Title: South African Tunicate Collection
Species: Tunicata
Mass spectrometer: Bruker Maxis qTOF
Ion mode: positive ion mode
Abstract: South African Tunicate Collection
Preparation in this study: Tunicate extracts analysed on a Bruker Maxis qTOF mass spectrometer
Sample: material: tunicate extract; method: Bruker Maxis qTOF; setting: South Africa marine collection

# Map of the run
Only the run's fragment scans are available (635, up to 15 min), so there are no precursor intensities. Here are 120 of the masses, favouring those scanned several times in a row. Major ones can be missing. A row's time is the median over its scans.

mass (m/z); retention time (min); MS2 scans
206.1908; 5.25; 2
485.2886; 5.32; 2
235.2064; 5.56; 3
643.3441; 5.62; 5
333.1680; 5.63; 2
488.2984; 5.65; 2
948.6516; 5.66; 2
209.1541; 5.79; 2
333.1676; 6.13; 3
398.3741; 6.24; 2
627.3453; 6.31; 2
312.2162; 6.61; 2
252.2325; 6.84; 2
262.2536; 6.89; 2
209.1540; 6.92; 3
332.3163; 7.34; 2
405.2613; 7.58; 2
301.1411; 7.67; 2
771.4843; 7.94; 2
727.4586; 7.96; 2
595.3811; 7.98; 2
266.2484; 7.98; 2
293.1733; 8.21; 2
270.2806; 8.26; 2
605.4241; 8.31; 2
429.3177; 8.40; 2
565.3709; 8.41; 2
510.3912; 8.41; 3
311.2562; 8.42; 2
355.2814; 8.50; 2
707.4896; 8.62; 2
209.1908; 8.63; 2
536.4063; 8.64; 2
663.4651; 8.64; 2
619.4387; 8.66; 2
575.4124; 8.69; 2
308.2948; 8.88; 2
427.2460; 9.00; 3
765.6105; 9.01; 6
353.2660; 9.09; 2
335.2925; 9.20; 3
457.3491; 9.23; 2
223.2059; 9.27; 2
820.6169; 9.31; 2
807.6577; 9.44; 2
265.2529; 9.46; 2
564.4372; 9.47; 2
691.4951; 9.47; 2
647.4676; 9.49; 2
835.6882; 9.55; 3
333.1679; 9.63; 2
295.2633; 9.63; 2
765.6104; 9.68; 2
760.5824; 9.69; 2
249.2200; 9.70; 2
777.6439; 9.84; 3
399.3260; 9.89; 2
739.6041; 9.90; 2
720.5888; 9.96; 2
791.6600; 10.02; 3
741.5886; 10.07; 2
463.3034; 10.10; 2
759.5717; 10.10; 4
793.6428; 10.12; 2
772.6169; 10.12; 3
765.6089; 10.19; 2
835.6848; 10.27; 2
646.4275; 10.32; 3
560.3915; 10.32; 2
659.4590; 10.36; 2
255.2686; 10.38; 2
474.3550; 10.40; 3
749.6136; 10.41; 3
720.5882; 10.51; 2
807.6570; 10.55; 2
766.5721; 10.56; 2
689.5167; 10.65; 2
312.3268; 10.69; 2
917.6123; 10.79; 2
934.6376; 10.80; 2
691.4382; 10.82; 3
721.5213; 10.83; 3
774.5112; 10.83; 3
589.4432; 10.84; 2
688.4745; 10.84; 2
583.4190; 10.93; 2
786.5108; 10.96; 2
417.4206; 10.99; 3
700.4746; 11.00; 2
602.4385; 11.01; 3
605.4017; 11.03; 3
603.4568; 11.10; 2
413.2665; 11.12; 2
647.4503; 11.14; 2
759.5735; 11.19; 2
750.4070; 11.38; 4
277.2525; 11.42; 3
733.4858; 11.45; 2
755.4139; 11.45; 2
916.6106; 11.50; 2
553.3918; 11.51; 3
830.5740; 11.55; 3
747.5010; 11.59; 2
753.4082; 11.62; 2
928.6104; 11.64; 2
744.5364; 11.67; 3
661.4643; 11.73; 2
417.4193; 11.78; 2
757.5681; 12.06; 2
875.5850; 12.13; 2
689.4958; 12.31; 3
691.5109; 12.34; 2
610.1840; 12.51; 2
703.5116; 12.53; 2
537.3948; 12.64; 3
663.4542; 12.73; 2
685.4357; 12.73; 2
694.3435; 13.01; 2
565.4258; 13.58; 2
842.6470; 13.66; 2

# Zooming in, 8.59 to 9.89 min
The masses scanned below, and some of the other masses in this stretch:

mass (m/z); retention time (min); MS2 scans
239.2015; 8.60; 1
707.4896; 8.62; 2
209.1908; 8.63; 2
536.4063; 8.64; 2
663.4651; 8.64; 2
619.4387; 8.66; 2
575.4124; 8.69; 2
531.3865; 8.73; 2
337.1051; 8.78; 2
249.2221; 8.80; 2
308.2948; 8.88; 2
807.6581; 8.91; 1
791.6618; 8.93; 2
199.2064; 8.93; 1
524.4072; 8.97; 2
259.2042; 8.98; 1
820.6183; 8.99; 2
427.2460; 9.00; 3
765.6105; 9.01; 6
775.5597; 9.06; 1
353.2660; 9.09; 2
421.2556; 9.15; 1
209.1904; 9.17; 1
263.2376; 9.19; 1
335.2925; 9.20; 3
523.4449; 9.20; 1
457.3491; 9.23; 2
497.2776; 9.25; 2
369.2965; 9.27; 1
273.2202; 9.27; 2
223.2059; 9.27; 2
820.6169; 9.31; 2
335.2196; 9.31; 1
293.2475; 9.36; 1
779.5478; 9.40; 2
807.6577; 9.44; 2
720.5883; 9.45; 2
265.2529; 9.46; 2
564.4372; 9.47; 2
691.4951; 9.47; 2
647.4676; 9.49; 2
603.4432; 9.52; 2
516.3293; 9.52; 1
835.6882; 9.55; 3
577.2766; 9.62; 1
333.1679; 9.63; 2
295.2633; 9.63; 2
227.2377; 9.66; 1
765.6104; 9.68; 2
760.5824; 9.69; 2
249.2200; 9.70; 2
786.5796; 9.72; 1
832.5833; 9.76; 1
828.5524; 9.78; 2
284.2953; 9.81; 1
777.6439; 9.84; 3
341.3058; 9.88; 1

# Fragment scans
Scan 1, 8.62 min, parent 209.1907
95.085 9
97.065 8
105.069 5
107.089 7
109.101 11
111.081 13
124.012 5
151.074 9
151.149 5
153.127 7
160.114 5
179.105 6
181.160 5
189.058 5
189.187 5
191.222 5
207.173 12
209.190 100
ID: Tentative composition C14H25O+.

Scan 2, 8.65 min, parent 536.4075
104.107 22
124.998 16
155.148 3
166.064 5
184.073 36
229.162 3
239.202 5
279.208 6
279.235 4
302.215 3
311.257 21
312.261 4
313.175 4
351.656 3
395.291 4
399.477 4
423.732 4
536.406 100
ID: Probably LPC O-20:1, C28H58NO6P, as [M+H]+. Estimated probability 0.75.
Peak assignments:
104.107 C5H14NO+
166.064 C5H13NO3P+
184.073 C5H15NO4P+
239.202 C15H27O2+
279.208 C14H32O3P+
311.257 C19H35O3+
395.291 C20H44O5P+
536.406 precursor

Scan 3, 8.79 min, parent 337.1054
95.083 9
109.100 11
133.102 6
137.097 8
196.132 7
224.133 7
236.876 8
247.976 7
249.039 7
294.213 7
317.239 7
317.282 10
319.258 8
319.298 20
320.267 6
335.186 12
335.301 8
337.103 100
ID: Tentative composition C18H18NaO5+. The call may need more than this one scan.

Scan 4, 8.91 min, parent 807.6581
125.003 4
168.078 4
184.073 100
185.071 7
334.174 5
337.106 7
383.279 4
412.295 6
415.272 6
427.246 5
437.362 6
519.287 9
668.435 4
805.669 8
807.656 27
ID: Composition C44H92N2O8P+; not identified further. Estimated probability 1.00.
Peak assignments:
168.078 C5H15NO3P+
184.073 C5H15NO4P+
185.071 C11H9N2O+
807.656 precursor

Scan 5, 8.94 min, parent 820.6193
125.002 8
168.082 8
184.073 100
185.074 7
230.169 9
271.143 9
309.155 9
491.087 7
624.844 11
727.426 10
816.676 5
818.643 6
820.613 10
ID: [M+H]+ of PC O-40:6, C48H86NO7P (rule-based lipid annotation).
Peak assignments:
168.082 C12H10N+
184.073 C5H15NO4P+

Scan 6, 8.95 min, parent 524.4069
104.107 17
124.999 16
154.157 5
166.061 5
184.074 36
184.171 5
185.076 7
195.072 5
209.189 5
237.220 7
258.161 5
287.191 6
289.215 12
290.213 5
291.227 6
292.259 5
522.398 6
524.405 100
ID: Likely formula C27H58NO6P ([M+H]+, ion C27H59NO6P+). Estimated probability 0.94.
Candidates for C27H58NO6P [M+H]+, with the chance of each:
0.38 Edelfosine, CCCCCCCCCCCCCCCCCCOCC(COP(=O)([O-])OCC[N+](C)(C)C)OC
0.04 CCCCCCCCCCCCCCCCCCC(OP(=O)([O-])OCC[N+](C)(C)C)C(CO)OC
0.58 something else
Peak assignments:
104.107 C5H14NO+
124.999 C2H6O4P+
184.074 C5H15NO4P+
184.171 C11H22NO+
209.189 C14H25O+
237.220 C16H29O+

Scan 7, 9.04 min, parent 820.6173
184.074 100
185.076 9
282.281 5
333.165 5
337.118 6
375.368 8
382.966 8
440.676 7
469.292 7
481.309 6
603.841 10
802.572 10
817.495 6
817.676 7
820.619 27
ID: Lipid: PC O-40:6 (C48H86NO7P, [M+H]+).
Peak assignments:
184.074 C5H15NO4P+
282.281 C18H36NO+
337.118 C17H22O5P+
481.309 C27H46O5P+
820.619 precursor

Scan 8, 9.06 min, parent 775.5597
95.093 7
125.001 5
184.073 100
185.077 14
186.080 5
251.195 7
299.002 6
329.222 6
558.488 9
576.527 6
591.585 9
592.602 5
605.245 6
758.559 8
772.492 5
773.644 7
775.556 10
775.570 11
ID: Tentative composition C41H80N2O9P+.
Peak assignments:
125.001 C2H6O4P+
184.073 C5H15NO4P+
558.488 C36H64NO3+
591.585 C38H75N2O2+
592.602 C39H78NO2+
775.556 precursor

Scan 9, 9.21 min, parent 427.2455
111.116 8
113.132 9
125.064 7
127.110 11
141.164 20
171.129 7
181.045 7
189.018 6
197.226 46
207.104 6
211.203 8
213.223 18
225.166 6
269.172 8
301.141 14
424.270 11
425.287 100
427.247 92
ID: By mass alone: 141.164 C10H21+, 113.132 C8H17+, 111.116 C8H15+. Formula: undetermined. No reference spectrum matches.

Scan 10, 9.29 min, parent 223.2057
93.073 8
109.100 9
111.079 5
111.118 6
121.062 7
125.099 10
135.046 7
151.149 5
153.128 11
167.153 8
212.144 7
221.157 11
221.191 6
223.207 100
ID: Tentative composition C15H27O+.

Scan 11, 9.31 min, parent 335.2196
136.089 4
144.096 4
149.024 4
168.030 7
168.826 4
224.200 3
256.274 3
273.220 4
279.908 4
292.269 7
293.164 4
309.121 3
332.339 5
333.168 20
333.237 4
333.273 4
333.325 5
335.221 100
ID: Tentative composition C18H32NaO4+. Another ion of the same compound would help confirm this.

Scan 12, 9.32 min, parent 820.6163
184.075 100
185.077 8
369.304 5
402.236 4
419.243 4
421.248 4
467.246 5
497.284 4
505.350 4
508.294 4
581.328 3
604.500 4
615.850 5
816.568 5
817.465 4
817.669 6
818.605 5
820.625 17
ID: Lipid: PC O-40:6 (C48H86NO7P, [M+H]+).

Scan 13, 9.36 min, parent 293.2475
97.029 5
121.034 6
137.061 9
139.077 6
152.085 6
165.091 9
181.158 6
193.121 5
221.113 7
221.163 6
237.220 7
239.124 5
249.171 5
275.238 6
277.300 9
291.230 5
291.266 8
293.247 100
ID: Tentative composition C19H33O2+.

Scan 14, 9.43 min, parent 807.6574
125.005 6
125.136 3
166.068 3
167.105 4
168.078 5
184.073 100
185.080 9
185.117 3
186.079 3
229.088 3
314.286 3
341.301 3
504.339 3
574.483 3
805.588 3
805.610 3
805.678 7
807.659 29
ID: Probably PC 36:0, C44H88NO8P, as [M+NH4]+. Estimated probability 0.82.
Peak assignments:
168.078 C5H15NO3P+
184.073 C5H15NO4P+
185.080 C9H13O4+
807.659 precursor

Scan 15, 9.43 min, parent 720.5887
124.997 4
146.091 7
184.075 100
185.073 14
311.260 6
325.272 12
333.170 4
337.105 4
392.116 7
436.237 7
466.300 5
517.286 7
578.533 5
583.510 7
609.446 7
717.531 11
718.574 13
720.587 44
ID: ether phosphatidylcholine; PC O-32:0; C40H82NO7P; [M+H]+.
Peak assignments:
311.260 C19H35O3+
325.272 C20H37O3+
578.533 C33H73NO4P+
583.510 C39H67O3+
720.587 precursor

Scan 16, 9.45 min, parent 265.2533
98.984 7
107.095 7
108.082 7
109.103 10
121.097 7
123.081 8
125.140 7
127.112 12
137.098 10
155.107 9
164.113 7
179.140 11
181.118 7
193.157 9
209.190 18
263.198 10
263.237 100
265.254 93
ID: Tentative composition C18H33O+.

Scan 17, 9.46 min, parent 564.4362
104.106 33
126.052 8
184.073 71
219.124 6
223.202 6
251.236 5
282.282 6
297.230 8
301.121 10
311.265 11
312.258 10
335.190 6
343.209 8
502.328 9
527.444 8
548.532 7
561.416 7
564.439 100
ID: A weak lead: LPC O-22:1, C30H62NO6P, [M+H]+. This scan alone may not settle the call. Estimated probability 0.88.
Peak assignments:
104.106 C5H14NO+
184.073 C5H15NO4P+
251.236 C17H31O+
282.282 C18H36NO+
564.439 precursor

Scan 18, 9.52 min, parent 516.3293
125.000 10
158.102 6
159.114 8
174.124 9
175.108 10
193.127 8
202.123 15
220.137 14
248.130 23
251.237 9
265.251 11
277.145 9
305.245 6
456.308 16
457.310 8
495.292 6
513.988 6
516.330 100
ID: Tentative composition C28H47NNaO6+. Estimated probability 0.63.
Peak assignments:
174.124 C10H17NNa+
202.123 C13H16NO+
248.130 C14H18NO3+
265.251 C16H34NaO+
277.145 C16H21O4+
305.245 C18H34NaO2+
456.308 C26H43NNaO4+ (loss of C2H4O2)
516.330 precursor

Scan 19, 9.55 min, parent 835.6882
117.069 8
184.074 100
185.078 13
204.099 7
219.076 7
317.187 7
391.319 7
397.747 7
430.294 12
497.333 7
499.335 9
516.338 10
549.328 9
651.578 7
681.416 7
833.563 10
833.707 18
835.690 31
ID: Tentative composition C46H96N2O8P+. Estimated probability 0.83.
Peak assignments:
117.069 C9H9+
184.074 C5H15NO4P+
497.333 C23H50N2O7P+
651.578 C36H80N2O5P+
835.690 precursor

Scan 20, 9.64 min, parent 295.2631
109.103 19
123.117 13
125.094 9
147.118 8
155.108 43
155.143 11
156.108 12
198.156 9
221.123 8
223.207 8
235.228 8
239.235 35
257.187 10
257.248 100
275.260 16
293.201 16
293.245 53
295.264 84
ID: Tentative composition C19H35O2+. This scan alone may not settle the call. Estimated probability 0.85.
Peak assignments:
123.117 C9H15+
147.118 C11H15+
155.108 C9H15O2+
155.143 C10H19O+
223.207 C15H27O+ (loss of C4H8O)
257.248 C16H33O2+ (loss of C3H2)
295.264 precursor

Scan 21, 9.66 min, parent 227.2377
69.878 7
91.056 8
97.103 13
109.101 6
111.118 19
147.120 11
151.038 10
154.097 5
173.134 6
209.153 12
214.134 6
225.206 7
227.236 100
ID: Composition C15H31O+; not identified further. This scan alone may not settle the call.

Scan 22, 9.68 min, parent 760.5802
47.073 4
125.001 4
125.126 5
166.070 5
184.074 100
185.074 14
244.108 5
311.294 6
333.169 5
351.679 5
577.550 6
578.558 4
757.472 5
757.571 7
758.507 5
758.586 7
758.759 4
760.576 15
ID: PC 34:1, C42H82NO8P, [M+H]+; phosphatidylcholine by its class-specific fragments.
Peak assignments:
125.001 C2H6O4P+
184.074 C5H15NO4P+
311.294 C20H39O2+

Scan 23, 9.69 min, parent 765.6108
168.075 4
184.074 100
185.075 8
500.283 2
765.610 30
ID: Tentative composition C41H86N2O8P+. This scan alone may not settle the call. Estimated probability 0.72.
Peak assignments:
184.074 C5H15NO4P+
765.610 precursor

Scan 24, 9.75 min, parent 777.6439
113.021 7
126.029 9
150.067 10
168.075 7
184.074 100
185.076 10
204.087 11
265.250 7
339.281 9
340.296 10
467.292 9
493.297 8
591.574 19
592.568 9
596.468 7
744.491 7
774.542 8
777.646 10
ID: A weak lead: PC O-35:1, C43H86NO7P, [M+NH4]+. This scan alone may not settle the call. Estimated probability 0.67.
Peak assignments:
184.074 C5H15NO4P+
467.292 C21H44N2O7P+
591.574 C39H75O3+
592.568 C38H74NO3+
596.468 C31H67NO7P+
777.646 precursor

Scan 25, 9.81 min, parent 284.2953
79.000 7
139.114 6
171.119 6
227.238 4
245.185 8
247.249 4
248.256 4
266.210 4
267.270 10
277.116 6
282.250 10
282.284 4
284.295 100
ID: Tentative composition C18H38NO+.

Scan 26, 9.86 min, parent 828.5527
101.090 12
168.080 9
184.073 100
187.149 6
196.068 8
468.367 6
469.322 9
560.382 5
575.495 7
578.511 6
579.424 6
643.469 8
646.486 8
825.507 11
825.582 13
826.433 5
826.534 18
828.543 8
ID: Lipid: PC 40:9 (C48H78NO8P, [M+H]+).
Peak assignments:
184.073 C5H15NO4P+
187.149 C14H19+

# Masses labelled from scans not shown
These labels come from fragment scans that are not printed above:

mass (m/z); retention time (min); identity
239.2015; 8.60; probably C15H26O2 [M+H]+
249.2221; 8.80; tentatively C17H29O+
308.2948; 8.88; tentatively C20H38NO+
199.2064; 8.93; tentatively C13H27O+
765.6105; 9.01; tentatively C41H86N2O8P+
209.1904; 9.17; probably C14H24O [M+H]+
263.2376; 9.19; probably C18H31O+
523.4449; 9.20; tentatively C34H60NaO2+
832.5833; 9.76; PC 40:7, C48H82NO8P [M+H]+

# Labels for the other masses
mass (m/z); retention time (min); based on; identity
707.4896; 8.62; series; likely an ethoxylated polymer, in a series 44.026 Da apart in neutral mass
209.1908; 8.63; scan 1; tentatively C14H25O+
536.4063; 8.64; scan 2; likely LPC O-20:1, C28H58NO6P [M+H]+
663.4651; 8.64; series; likely an ethoxylated polymer, in a series 44.026 Da apart in neutral mass
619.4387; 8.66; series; likely an ethoxylated polymer, in a series 44.026 Da apart in neutral mass
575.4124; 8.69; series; likely an ethoxylated polymer, in a series 44.026 Da apart in neutral mass
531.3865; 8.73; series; likely an ethoxylated polymer, in a series 44.026 Da apart in neutral mass
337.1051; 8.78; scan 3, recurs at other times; tentatively C18H18NaO5+ (perhaps background, or a peak's tail)
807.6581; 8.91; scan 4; C44H92N2O8P+
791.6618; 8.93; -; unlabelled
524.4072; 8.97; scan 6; probably C27H58NO6P [M+H]+
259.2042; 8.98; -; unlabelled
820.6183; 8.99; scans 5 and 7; PC O-40:6, C48H86NO7P [M+H]+
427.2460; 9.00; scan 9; unlabelled
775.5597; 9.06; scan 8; tentatively C41H80N2O9P+
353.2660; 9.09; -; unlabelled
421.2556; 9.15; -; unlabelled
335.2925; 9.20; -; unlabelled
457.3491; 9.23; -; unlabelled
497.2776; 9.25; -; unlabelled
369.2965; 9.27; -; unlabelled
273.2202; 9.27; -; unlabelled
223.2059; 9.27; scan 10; tentatively C15H27O+
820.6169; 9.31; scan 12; PC O-40:6, C48H86NO7P [M+H]+
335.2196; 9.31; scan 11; tentatively C18H32NaO4+
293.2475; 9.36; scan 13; tentatively C19H33O2+
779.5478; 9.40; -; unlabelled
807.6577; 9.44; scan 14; likely PC 36:0, C44H88NO8P [M+NH4]+
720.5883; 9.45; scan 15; PC O-32:0, C40H82NO7P [M+H]+
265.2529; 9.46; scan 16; tentatively C18H33O+
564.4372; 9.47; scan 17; tentatively LPC O-22:1, C30H62NO6P [M+H]+
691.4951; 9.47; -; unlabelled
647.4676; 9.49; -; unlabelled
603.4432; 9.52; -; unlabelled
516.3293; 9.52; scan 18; tentatively C28H47NNaO6+
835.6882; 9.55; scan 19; tentatively C46H96N2O8P+
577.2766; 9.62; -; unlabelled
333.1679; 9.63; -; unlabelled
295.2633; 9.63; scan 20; tentatively C19H35O2+
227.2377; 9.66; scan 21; probably C15H31O+
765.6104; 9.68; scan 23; tentatively C41H86N2O8P+
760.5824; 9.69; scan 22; PC 34:1, C42H82NO8P [M+H]+
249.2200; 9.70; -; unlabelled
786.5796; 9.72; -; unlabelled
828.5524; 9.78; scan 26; PC 40:9, C48H78NO8P [M+H]+
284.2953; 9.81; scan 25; tentatively C18H38NO+
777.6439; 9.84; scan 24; tentatively PC O-35:1, C43H86NO7P [M+NH4]+
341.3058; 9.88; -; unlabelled